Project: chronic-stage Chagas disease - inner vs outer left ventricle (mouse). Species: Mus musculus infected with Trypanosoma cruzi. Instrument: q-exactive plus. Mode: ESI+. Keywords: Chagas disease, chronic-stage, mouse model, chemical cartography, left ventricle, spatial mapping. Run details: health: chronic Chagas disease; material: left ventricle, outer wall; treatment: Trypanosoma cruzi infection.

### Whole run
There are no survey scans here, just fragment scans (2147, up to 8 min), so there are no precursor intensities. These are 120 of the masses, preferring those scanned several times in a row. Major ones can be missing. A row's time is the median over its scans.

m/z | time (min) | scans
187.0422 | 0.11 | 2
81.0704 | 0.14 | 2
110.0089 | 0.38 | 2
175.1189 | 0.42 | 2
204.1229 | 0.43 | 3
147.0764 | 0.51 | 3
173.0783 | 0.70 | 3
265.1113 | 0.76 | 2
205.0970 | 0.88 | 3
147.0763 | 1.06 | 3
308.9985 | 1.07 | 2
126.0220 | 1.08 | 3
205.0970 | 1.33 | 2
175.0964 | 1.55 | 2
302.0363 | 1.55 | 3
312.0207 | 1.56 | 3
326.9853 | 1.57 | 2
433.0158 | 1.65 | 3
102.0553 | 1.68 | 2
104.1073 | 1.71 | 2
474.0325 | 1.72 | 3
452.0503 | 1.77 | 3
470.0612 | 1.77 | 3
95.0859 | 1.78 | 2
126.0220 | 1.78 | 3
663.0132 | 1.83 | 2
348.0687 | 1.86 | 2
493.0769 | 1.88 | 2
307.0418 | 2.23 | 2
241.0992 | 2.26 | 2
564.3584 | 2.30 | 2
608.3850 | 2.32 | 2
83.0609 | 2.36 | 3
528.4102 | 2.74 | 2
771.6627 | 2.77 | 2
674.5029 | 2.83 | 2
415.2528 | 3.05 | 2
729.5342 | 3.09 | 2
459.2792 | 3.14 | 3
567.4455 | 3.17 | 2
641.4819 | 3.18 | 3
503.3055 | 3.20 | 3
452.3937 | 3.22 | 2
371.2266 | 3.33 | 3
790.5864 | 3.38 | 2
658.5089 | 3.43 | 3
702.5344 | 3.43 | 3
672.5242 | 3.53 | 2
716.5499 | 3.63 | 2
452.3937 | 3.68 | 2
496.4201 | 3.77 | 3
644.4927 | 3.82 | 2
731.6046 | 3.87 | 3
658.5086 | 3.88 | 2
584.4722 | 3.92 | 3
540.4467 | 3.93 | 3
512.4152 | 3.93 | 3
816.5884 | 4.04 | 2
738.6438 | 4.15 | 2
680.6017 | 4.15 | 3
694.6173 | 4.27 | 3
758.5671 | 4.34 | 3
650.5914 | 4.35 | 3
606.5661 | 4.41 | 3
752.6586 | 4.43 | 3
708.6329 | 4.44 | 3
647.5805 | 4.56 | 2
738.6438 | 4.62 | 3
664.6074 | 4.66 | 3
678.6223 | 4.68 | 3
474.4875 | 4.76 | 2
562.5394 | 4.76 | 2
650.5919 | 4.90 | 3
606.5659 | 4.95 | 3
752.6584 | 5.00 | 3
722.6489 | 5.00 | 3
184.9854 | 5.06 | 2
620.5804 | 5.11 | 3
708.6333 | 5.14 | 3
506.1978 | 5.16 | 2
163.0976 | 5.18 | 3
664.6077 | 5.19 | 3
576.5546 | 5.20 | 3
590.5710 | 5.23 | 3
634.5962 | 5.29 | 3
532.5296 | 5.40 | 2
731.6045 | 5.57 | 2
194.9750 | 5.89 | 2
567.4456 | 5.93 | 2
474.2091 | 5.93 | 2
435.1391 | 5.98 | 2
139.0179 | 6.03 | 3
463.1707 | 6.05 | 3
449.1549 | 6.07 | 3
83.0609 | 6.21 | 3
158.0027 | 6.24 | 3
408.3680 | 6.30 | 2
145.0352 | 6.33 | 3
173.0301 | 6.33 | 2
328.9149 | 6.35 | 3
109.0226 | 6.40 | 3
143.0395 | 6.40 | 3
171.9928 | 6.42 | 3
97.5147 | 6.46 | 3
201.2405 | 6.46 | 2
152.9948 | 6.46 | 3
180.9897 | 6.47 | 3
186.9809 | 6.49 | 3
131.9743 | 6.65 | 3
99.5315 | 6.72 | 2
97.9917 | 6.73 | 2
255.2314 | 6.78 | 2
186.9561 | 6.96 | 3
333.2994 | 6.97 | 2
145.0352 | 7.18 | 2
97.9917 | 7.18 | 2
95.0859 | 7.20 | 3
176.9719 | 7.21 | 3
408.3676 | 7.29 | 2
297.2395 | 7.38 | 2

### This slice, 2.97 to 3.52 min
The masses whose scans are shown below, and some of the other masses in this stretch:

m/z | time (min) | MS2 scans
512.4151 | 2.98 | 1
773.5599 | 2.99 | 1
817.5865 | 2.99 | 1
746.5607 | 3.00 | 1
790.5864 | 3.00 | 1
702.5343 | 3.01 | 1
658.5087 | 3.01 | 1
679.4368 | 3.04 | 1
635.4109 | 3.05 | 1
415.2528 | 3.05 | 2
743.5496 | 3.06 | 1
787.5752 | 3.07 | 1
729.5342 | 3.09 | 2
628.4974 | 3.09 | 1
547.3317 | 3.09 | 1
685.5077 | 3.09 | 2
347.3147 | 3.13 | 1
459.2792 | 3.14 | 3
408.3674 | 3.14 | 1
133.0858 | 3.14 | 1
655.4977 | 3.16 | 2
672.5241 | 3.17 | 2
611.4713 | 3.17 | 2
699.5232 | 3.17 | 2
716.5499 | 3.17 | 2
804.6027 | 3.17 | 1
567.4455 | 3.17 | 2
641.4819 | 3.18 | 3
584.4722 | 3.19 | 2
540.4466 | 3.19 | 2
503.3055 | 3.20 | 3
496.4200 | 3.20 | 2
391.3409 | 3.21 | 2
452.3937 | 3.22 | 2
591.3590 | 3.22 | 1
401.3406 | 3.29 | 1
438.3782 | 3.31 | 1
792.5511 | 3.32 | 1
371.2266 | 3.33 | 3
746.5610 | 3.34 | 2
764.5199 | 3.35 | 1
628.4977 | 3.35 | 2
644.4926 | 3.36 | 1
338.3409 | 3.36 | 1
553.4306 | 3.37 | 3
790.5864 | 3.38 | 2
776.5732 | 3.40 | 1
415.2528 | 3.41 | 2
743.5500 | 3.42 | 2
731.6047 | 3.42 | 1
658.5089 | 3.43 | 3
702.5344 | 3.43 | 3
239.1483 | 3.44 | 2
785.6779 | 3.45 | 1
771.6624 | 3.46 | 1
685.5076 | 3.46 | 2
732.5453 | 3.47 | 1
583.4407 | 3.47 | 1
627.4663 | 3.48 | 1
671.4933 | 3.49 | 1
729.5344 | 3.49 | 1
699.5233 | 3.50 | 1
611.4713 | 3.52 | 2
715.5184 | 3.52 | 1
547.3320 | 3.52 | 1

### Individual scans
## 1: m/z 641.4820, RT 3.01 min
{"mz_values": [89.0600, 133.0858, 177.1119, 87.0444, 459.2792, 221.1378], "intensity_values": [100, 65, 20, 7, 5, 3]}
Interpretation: [M+H]+ of C33H68O11; a weak lead is C13-Alcohol-10-ethoxylate, CCCCCCCCCCCCCOCCOCCOCCOCCOCCOCCOCCOCCOCCOCCO or something close to it. Class: Organooxygen compounds.
Fragment ions: 87.0444 = C4H7O2+; 89.0600 = C4H9O2+; 459.2792 = C20H43O11+
Structure candidates for C33H68O11 [M+H]+, most likely first: C13-Alcohol-10-ethoxylate, CCCCCCCCCCCCCOCCOCCOCCOCCOCCOCCOCCOCCOCCOCCO, p=0.34; CC(C)CCCCCCCCCCOCCOCCOCCOCCOCCOCCOCCOCCOCCOCCO, p=0.03; something else, p=0.63

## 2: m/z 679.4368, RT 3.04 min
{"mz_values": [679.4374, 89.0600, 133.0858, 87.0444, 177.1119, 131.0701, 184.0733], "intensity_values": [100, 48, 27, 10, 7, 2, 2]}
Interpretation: Ion formula probably C33H68KO11+. Another ion of the same compound would help confirm this.
Fragment ions: 87.0444 = C4H7O2+; 89.0600 = C4H9O2+; 131.0701 = C6H11O3+; 679.4374 = C33H68KO11+ (precursor)

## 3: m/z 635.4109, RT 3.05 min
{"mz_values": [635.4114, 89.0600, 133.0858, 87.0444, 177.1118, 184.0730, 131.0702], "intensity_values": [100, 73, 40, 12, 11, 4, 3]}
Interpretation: Ion formula probably C31H64KO10+. Another ion of the same compound would help confirm this.
Fragment ions: 87.0444 = C4H7O2+; 89.0600 = C4H9O2+; 131.0702 = C6H11O3+; 635.4114 = C31H64KO10+ (precursor)

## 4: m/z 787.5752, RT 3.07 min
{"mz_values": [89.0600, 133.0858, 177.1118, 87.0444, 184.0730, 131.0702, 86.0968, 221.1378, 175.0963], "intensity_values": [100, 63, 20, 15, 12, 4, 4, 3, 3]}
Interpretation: [M+H]+ of C40H82O14; a weak lead is CCCCCCCCCCCCCCOCCOCCOCCOCCOCCOCCOCCOCCOCCOCCOCCOCCOCCO or something close to it. Class: Organooxygen compounds.
Fragment ions: 87.0444 = C4H7O2+; 89.0600 = C4H9O2+; 131.0702 = C6H11O3+

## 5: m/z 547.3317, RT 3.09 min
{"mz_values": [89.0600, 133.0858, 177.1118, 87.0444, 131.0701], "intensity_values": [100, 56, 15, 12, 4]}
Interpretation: Tentatively dodecaethylene glycol, OCCOCCOCCOCCOCCOCCOCCOCCOCCOCCOCCOCCO (C24H50O13, [M+H]+). Class: Organooxygen compounds.
Fragment ions: 87.0444 = C4H7O2+; 89.0600 = C4H9O2+
Structure candidates for C24H50O13 [M+H]+, most likely first: dodecaethylene glycol, OCCOCCOCCOCCOCCOCCOCCOCCOCCOCCOCCOCCO, p=0.63; something else, p=0.37

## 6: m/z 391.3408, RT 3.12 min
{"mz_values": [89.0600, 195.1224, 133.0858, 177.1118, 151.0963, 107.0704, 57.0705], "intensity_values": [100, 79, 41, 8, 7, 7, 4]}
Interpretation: Likely 2-[2-[2-(2-tetradecoxyethoxy)ethoxy]ethoxy]ethanol, CCCCCCCCCCCCCCOCCOCCOCCOCCO or a close isomer (C22H46O5, [M+H]+). Class: Organooxygen compounds.
Fragment ions: 107.0704 = C4H11O3+; 151.0963 = C6H15O4+; 195.1224 = C8H19O5+

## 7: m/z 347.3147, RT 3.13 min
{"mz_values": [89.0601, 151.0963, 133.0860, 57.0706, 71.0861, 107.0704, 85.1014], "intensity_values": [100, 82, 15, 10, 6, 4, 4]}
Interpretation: [M+H]+ of C20H42O4; a weak lead is 2-[2-(2-tetradecoxyethoxy)ethoxy]ethanol, CCCCCCCCCCCCCCOCCOCCOCCO or something close to it. Class: Organooxygen compounds.
Fragment ions: 57.0706 = C4H9+; 71.0861 = C5H11+; 151.0963 = C6H15O4+
Structure candidates for C20H42O4 [M+H]+, most likely first: 2-[2-(2-tetradecoxyethoxy)ethoxy]ethanol, CCCCCCCCCCCCCCOCCOCCOCCO, p=0.43; something else, p=0.57

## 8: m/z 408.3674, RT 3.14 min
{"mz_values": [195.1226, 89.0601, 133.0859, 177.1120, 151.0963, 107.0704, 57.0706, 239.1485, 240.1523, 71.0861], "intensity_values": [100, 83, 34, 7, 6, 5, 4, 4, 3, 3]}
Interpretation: [M+NH4]+ of C22H46O5; a weak lead is 2-[2-[2-(2-tetradecoxyethoxy)ethoxy]ethoxy]ethanol, CCCCCCCCCCCCCCOCCOCCOCCOCCO or something close to it. Class: Organooxygen compounds.
Fragment ions: 57.0706 = C4H9+; 107.0704 = C4H11O3+; 151.0963 = C6H15O4+; 195.1226 = C8H19O5+
Structure candidates for C22H46O5 [M+NH4]+, most likely first: 2-[2-[2-(2-tetradecoxyethoxy)ethoxy]ethoxy]ethanol, CCCCCCCCCCCCCCOCCOCCOCCOCCO, p=0.38; something else, p=0.62

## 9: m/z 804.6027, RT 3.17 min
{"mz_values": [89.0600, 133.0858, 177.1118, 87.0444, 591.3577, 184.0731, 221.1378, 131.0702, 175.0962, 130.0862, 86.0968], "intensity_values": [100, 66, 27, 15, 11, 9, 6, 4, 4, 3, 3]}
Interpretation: Ion formula probably C40H86NO14+. Class: Organooxygen compounds.
Fragment ions: 87.0444 = C4H7O2+; 89.0600 = C4H9O2+; 131.0702 = C6H11O3+; 221.1378 = C10H21O5+; 591.3577 = C26H55O14+
Structure candidates for C40H82O14 [M+NH4]+, most likely first: CCCCCCCCCCCCCCOCCOCCOCCOCCOCCOCCOCCOCCOCCOCCOCCOCCOCCO, p=0.42; something else, p=0.58

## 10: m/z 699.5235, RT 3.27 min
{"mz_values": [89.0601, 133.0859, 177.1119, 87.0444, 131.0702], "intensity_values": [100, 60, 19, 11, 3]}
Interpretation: [M+H]+ of C36H74O12; a weak lead is CCCCCCCCCCCCCCOCCOCCOCCOCCOCCOCCOCCOCCOCCOCCOCCO or something close to it. Class: Organooxygen compounds.
Fragment ions: 87.0444 = C4H7O2+; 89.0601 = C4H9O2+

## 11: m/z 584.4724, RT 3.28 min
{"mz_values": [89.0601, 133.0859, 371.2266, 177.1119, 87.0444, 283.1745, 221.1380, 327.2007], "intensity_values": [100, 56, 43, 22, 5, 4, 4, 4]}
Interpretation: [M+NH4]+ of C30H62O9; a weak lead is CCCCCCCCCCCCCCOCCOCCOCCOCCOCCOCCOCCOCCO or something close to it. Class: Organooxygen compounds.
Fragment ions: 87.0444 = C4H7O2+; 89.0601 = C4H9O2+; 221.1380 = C10H21O5+; 283.1745 = C12H27O7+; 371.2266 = C16H35O9+

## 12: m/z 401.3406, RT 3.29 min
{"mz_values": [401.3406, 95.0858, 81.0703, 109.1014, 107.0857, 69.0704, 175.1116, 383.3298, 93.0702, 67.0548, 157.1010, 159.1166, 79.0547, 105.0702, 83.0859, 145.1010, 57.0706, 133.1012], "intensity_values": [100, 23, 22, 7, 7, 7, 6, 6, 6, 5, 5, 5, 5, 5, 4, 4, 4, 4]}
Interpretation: [M+H]+ of C27H44O2; a weak lead is 7-Oxocholesterol, CC(C)CCCC(C)C1CCC2C3C(=O)C=C4CC(O)CCC4(C)C3CCC12C or something close to it. Class: Steroids and steroid derivatives.
Fragment ions: 57.0706 = C4H9+; 67.0548 = C5H7+; 69.0704 = C5H9+; 79.0547 = C6H7+; 81.0703 = C6H9+; 83.0859 = C6H11+; 93.0702 = C7H9+; 95.0858 = C7H11+; 105.0702 = C8H9+; 107.0857 = C8H11+; 109.1014 = C8H13+; 145.1010 = C11H13+; 157.1010 = C12H13+; 159.1166 = C12H15+; 175.1116 = C12H15O+; 383.3298 = C27H43O+; 401.3406 = C27H45O2+ (precursor)

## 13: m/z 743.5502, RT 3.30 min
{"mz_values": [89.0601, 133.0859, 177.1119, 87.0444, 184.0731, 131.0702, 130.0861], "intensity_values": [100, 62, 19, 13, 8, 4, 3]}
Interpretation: [M+H]+ of C38H78O13; a weak lead is CCCCCCCCCCCCCCOCCOCCOCCOCCOCCOCCOCCOCCOCCOCCOCCOCCO or something close to it. Class: Organooxygen compounds.
Fragment ions: 87.0444 = C4H7O2+; 89.0601 = C4H9O2+

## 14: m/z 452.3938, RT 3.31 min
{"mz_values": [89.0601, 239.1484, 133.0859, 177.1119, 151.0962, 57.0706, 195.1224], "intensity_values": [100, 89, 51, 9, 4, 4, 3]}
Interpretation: [M+NH4]+ of C24H50O6; a weak lead is CCCCCCCCCCCCCCOCCOCCOCCOCCOCCO or something close to it. Class: Organooxygen compounds.
Fragment ions: 239.1484 = C10H23O6+

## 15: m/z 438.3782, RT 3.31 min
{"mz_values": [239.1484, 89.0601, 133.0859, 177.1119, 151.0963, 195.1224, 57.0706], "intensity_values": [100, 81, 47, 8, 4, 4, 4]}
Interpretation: Likely formula C23H48O6 ([M+NH4]+, ion C23H52NO6+). Class: Organooxygen compounds.
Fragment ions: 151.0963 = C6H15O4+; 239.1484 = C10H23O6+
Structure candidates for C23H48O6 [M+NH4]+, most likely first: 2-[2-[2-[2-(2-tridecoxyethoxy)ethoxy]ethoxy]ethoxy]ethanol, CCCCCCCCCCCCCOCCOCCOCCOCCOCCO, p=0.20; CCCCCCCCCCCC(C)OCCOCCOCCOCCOCCO (in silico), p=0.11; something else, p=0.69

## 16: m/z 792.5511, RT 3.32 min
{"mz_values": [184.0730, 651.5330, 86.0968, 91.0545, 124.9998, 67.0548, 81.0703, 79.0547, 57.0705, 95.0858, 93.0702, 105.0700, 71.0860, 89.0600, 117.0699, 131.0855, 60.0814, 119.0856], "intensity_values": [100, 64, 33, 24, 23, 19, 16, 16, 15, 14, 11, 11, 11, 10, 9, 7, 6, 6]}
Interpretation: Ion formula probably C45H79NO8P+. Class: Glycerophospholipids.
Fragment ions: 57.0705 = C4H9+; 60.0814 = C3H10N+; 67.0548 = C5H7+; 71.0860 = C5H11+; 79.0547 = C6H7+; 81.0703 = C6H9+; 86.0968 = C5H12N+; 91.0545 = C7H7+; 93.0702 = C7H9+; 95.0858 = C7H11+; 105.0700 = C8H9+; 117.0699 = C9H9+; 119.0856 = C9H11+; 124.9998 = C2H6O4P+; 131.0855 = C10H11+; 184.0730 = C5H15NO4P+

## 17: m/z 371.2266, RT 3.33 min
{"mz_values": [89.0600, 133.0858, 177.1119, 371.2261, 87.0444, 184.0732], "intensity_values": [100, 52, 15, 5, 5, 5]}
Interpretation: Tentatively Octaethylene glycol, OCCOCCOCCOCCOCCOCCOCCOCCO (C16H34O9, [M+H]+). Class: Organooxygen compounds.
Fragment ions: 87.0444 = C4H7O2+; 89.0600 = C4H9O2+; 371.2261 = C16H35O9+ (precursor)
Structure candidates for C16H34O9 [M+H]+, most likely first: Octaethylene glycol, OCCOCCOCCOCCOCCOCCOCCOCCO, p=0.64; something else, p=0.36

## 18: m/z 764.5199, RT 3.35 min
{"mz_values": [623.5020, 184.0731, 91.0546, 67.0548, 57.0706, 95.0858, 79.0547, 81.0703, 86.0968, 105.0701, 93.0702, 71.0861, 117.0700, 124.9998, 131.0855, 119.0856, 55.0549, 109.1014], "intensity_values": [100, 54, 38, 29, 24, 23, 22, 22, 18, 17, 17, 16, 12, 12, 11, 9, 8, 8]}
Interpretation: Composition C43H75NO8P+; not identified further. Class: Glycerophospholipids.
Fragment ions: 55.0549 = C4H7+; 57.0706 = C4H9+; 67.0548 = C5H7+; 71.0861 = C5H11+; 79.0547 = C6H7+; 81.0703 = C6H9+; 86.0968 = C5H12N+; 91.0546 = C7H7+; 93.0702 = C7H9+; 95.0858 = C7H11+; 105.0701 = C8H9+; 109.1014 = C8H13+; 117.0700 = C9H9+; 119.0856 = C9H11+; 124.9998 = C2H6O4P+; 131.0855 = C10H11+; 184.0731 = C5H15NO4P+

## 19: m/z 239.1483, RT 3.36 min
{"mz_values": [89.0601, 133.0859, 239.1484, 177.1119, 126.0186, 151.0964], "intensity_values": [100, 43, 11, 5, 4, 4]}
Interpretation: [M+H]+ of C10H22O6, probably pentaethylene glycol, OCCOCCOCCOCCOCCO. Class: Organooxygen compounds.
Fragment ions: 89.0601 = C4H9O2+; 239.1484 = C10H23O6+ (precursor)
Structure candidates for C10H22O6 [M+H]+, most likely first: pentaethylene glycol, OCCOCCOCCOCCOCCO, p=0.90; something else, p=0.10

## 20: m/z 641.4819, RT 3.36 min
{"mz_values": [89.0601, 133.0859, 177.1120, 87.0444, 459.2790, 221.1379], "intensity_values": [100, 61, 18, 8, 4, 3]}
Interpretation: [M+H]+ of C33H68O11; a weak lead is C13-Alcohol-10-ethoxylate, CCCCCCCCCCCCCOCCOCCOCCOCCOCCOCCOCCOCCOCCOCCO or something close to it. Class: Organooxygen compounds.
Fragment ions: 87.0444 = C4H7O2+; 89.0601 = C4H9O2+; 459.2790 = C20H43O11+
Structure candidates for C33H68O11 [M+H]+, most likely first: C13-Alcohol-10-ethoxylate, CCCCCCCCCCCCCOCCOCCOCCOCCOCCOCCOCCOCCOCCOCCO, p=0.34; CC(C)CCCCCCCCCCOCCOCCOCCOCCOCCOCCOCCOCCOCCOCCO, p=0.03; something else, p=0.63

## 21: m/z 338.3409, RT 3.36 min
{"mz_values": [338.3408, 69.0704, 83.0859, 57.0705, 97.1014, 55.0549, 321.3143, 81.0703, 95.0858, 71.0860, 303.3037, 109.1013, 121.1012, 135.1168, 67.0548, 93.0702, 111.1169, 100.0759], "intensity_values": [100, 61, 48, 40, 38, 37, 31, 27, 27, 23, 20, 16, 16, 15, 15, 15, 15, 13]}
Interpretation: Likely formula C22H43NO ([M+H]+, ion C22H44NO+). Class: Fatty Acyls.
Fragment ions: 55.0549 = C4H7+; 57.0705 = C4H9+; 67.0548 = C5H7+; 69.0704 = C5H9+; 71.0860 = C5H11+; 81.0703 = C6H9+; 83.0859 = C6H11+; 93.0702 = C7H9+; 95.0858 = C7H11+; 97.1014 = C7H13+; 100.0759 = C5H10NO+; 109.1013 = C8H13+; 111.1169 = C8H15+; 121.1012 = C9H13+; 135.1168 = C10H15+; 303.3037 = C22H39+; 321.3143 = C22H41O+; 338.3408 = C22H44NO+ (precursor)

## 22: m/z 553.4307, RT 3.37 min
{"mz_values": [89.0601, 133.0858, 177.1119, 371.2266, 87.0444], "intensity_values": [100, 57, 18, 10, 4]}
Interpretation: Likely formula C29H60O9 ([M+H]+, ion C29H61O9+).
Fragment ions: 87.0444 = C4H7O2+; 89.0601 = C4H9O2+; 371.2266 = C16H35O9+
Structure candidates for C29H60O9 [M+H]+, most likely first: CCCCCCCCCCCC(C)OCCOCCOCCOCCOCCOCCOCCOCCO, p=0.14; CCCCCCCCCCCCCOCCOCCOCCOCCOCCOCCOCCOCCO, p=0.11; something else, p=0.75

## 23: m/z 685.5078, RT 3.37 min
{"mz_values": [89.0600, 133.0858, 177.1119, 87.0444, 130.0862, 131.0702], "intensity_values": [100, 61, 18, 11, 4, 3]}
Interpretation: Ion formula probably C35H73O12+. A better scan would help confirm this.
Fragment ions: 87.0444 = C4H7O2+; 89.0600 = C4H9O2+

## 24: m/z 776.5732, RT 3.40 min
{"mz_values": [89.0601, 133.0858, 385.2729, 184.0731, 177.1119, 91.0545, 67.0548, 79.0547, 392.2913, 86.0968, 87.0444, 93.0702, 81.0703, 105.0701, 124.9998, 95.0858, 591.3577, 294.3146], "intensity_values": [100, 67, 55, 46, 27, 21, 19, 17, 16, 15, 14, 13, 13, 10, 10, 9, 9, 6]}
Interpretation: Small ions: 105.0701 C8H9+, 95.0858 C7H11+, 93.0702 C7H9+, 91.0545 C7H7+, 89.0601 C4H9O2+, 87.0444 C4H7O2+, 86.0968 C5H12N+, 81.0703 C6H9+, 79.0547 C6H7+, 67.0548 C5H7+. Possible markers: 91.0545 (benzyl or tropylium), 89.0601 (polyethylene glycol unit). No formula scored well. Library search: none.

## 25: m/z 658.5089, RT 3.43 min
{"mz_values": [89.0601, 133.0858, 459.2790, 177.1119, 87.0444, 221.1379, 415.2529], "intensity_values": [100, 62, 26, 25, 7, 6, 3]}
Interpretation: Likely formula C33H68O11 ([M+NH4]+, ion C33H72NO11+). Class: Organooxygen compounds.
Fragment ions: 87.0444 = C4H7O2+; 89.0601 = C4H9O2+; 221.1379 = C10H21O5+; 459.2790 = C20H43O11+
Structure candidates for C33H68O11 [M+NH4]+, most likely first: C13-Alcohol-10-ethoxylate, CCCCCCCCCCCCCOCCOCCOCCOCCOCCOCCOCCOCCOCCOCCO, p=0.23; CCCCCCCCCCCC(C)OCCOCCOCCOCCOCCOCCOCCOCCOCCOCCO, p=0.20; CC(C)CCCCCCCCCCOCCOCCOCCOCCOCCOCCOCCOCCOCCOCCO, p=0.05; something else, p=0.52

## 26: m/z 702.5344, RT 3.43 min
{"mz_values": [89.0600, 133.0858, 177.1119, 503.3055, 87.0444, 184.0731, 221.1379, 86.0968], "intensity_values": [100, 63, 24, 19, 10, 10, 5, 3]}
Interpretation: Likely formula C35H72O12 ([M+NH4]+, ion C35H76NO12+). Class: Organooxygen compounds.
Fragment ions: 87.0444 = C4H7O2+; 89.0600 = C4H9O2+; 221.1379 = C10H21O5+; 503.3055 = C22H47O12+
Structure candidates for C35H72O12 [M+NH4]+, most likely first: CCCCCCCCCCCCCOCCOCCOCCOCCOCCOCCOCCOCCOCCOCCOCCO, p=0.46; CC(C)CCCCCCCCCCOCCOCCOCCOCCOCCOCCOCCOCCOCCOCCOCCO, p=0.04; something else, p=0.50

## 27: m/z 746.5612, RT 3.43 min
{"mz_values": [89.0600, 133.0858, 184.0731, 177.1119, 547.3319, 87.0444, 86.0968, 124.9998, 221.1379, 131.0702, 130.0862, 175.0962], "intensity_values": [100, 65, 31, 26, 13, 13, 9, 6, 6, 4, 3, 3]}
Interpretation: Small ions: 89.0600 C4H9O2+, 87.0444 C4H7O2+, 86.0968 C5H12N+. Possible markers: 89.0600 (polyethylene glycol unit). No formula scored well. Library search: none.

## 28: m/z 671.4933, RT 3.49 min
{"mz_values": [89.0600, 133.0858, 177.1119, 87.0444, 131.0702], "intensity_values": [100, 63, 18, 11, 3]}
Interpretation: Composition C34H71O12+; not identified further. Class: Organooxygen compounds.
Fragment ions: 87.0444 = C4H7O2+; 89.0600 = C4H9O2+

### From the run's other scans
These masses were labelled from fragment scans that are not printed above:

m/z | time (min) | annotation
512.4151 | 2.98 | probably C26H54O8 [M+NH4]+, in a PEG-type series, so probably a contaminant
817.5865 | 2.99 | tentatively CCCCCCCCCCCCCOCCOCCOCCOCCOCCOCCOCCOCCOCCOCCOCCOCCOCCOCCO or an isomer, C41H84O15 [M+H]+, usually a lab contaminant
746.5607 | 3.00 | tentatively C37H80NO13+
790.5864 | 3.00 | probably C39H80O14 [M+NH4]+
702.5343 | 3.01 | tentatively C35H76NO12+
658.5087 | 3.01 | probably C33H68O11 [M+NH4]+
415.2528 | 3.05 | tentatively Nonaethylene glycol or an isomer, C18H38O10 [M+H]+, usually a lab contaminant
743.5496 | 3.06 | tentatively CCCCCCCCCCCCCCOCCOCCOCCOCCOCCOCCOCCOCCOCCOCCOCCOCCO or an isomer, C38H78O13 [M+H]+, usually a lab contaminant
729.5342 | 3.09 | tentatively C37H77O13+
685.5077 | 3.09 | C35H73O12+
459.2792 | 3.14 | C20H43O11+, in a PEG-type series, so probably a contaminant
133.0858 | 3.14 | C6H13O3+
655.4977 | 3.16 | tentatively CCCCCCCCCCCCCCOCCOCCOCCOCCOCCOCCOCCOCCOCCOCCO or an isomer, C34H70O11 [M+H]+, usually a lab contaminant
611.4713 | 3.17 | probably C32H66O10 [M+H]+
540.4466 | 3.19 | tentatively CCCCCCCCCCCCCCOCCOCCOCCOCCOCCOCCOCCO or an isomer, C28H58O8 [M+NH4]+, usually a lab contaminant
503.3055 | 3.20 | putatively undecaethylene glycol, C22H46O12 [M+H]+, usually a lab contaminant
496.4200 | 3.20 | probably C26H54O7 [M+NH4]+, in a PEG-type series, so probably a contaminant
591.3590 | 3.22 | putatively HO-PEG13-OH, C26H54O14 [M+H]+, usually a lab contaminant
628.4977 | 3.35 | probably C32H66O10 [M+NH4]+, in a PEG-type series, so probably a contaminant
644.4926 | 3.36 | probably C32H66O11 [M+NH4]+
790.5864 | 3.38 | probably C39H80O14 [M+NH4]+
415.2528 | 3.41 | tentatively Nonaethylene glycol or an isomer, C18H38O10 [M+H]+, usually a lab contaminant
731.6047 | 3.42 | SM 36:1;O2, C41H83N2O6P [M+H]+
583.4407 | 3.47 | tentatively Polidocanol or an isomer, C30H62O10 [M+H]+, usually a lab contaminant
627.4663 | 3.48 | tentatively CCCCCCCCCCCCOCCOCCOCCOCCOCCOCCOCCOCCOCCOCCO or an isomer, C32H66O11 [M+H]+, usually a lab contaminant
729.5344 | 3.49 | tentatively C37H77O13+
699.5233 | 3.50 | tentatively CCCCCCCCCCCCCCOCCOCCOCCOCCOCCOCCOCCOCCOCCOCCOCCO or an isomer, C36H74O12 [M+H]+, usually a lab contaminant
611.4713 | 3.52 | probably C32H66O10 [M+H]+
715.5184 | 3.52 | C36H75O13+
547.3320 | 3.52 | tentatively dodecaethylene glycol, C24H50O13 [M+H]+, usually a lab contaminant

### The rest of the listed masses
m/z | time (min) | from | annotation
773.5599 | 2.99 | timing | probably [M+H]+ of the molecule that gives 790.5864 (C39H80O14)
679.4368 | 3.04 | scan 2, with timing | probably [M+K]+ of the molecule that gives 658.5087 (C33H68O11)
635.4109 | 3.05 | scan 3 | tentatively C31H64KO10+
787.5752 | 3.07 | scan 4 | tentatively CCCCCCCCCCCCCCOCCOCCOCCOCCOCCOCCOCCOCCOCCOCCOCCOCCOCCO or an isomer, C40H82O14 [M+H]+, usually a lab contaminant
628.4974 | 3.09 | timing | probably [M+NH4]+ of the molecule that gives 611.4713 (C32H66O10)
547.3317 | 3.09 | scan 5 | tentatively dodecaethylene glycol, C24H50O13 [M+H]+, usually a lab contaminant
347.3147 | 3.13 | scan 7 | tentatively 2-[2-(2-tetradecoxyethoxy)ethoxy]ethanol or an isomer, C20H42O4 [M+H]+, usually a lab contaminant
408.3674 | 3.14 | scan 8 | tentatively 2-[2-[2-(2-tetradecoxyethoxy)ethoxy]ethoxy]ethanol or an isomer, C22H46O5 [M+NH4]+, usually a lab contaminant
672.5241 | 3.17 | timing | probably [M+NH4]+ of the molecule that gives 655.4977 (C34H70O11), usually a lab contaminant
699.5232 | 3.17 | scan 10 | tentatively CCCCCCCCCCCCCCOCCOCCOCCOCCOCCOCCOCCOCCOCCOCCOCCO or an isomer, C36H74O12 [M+H]+, usually a lab contaminant
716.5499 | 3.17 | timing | probably [M+NH4]+ of the molecule that gives 699.5232 (C36H74O12), usually a lab contaminant
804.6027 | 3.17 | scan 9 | tentatively C40H86NO14+
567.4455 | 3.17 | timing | probably [M+H]+ of the molecule that gives 584.4722 (tentatively CCCCCCCCCCCCCCOCCOCCOCCOCCOCCOCCOCCOCCO or an isomer), usually a lab contaminant
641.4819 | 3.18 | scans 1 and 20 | tentatively C13-Alcohol-10-ethoxylate or an isomer, C33H68O11 [M+H]+, usually a lab contaminant
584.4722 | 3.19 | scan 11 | tentatively CCCCCCCCCCCCCCOCCOCCOCCOCCOCCOCCOCCOCCO or an isomer, C30H62O9 [M+NH4]+, usually a lab contaminant
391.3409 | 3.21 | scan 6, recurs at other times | likely 2-[2-[2-(2-tetradecoxyethoxy)ethoxy]ethoxy]ethanol or an isomer, C22H46O5 [M+H]+, usually a lab contaminant (perhaps background, or a peak's tail)
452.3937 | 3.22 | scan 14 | tentatively CCCCCCCCCCCCCCOCCOCCOCCOCCOCCO or an isomer, C24H50O6 [M+NH4]+, usually a lab contaminant
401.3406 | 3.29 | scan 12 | tentatively 7-Oxocholesterol or an isomer, C27H44O2 [M+H]+
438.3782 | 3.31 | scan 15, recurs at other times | probably C23H48O6 [M+NH4]+ (perhaps background, or a peak's tail)
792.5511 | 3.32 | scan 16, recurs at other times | tentatively C45H79NO8P+ (perhaps background, or a peak's tail)
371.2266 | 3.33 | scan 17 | tentatively Octaethylene glycol, C16H34O9 [M+H]+, usually a lab contaminant
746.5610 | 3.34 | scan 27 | no label
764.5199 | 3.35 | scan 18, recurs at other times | C43H75NO8P+ (perhaps background, or a peak's tail)
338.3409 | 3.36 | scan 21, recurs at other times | probably C22H43NO [M+H]+ (perhaps background, or a peak's tail)
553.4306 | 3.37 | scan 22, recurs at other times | probably C29H60O9 [M+H]+ (perhaps background, or a peak's tail)
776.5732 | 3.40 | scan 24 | no label
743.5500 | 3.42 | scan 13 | tentatively CCCCCCCCCCCCCCOCCOCCOCCOCCOCCOCCOCCOCCOCCOCCOCCOCCO or an isomer, C38H78O13 [M+H]+, usually a lab contaminant
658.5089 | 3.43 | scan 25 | probably C33H68O11 [M+NH4]+
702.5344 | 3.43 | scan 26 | probably C35H72O12 [M+NH4]+
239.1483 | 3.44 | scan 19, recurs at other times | likely pentaethylene glycol, C10H22O6 [M+H]+, usually a lab contaminant (perhaps background, or a peak's tail)
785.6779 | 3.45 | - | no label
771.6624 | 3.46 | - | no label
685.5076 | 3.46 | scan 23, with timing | probably [M+H]+ of the molecule that gives 702.5344 (C35H72O12)
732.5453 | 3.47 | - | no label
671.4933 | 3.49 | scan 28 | C34H71O12+

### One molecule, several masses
- At 3.00 min, 2 masses probably come from one molecule, C39H80O14: 790.5864 [M+NH4]+ and 773.5599 [M+H]+.
- At 3.01 min, 2 masses probably come from one molecule, C33H68O11: 658.5087 [M+NH4]+ and 679.4368 [M+K]+.
- At 3.16 min, 2 masses probably come from one molecule, tentatively CCCCCCCCCCCCCCOCCOCCOCCOCCOCCOCCOCCOCCOCCOCCO or an isomer (C34H70O11), usually a lab contaminant: 655.4977 [M+H]+ and 672.5241 [M+NH4]+.
- At 3.17 min, 2 masses probably come from one molecule, C32H66O10: 611.4713 [M+H]+ and 628.4974 [M+NH4]+.
- At 3.17 min, 2 masses probably come from one molecule, tentatively CCCCCCCCCCCCCCOCCOCCOCCOCCOCCOCCOCCOCCOCCOCCOCCO or an isomer (C36H74O12), usually a lab contaminant: 699.5232 [M+H]+ and 716.5499 [M+NH4]+.
- At 3.19 min, 2 masses probably come from one molecule, tentatively CCCCCCCCCCCCCCOCCOCCOCCOCCOCCOCCOCCOCCO or an isomer (C30H62O9), usually a lab contaminant: 584.4722 [M+NH4]+ and 567.4455 [M+H]+.
- At 3.43 min, 2 masses probably come from one molecule, C35H72O12: 702.5344 [M+NH4]+ and 685.5076 [M+H]+.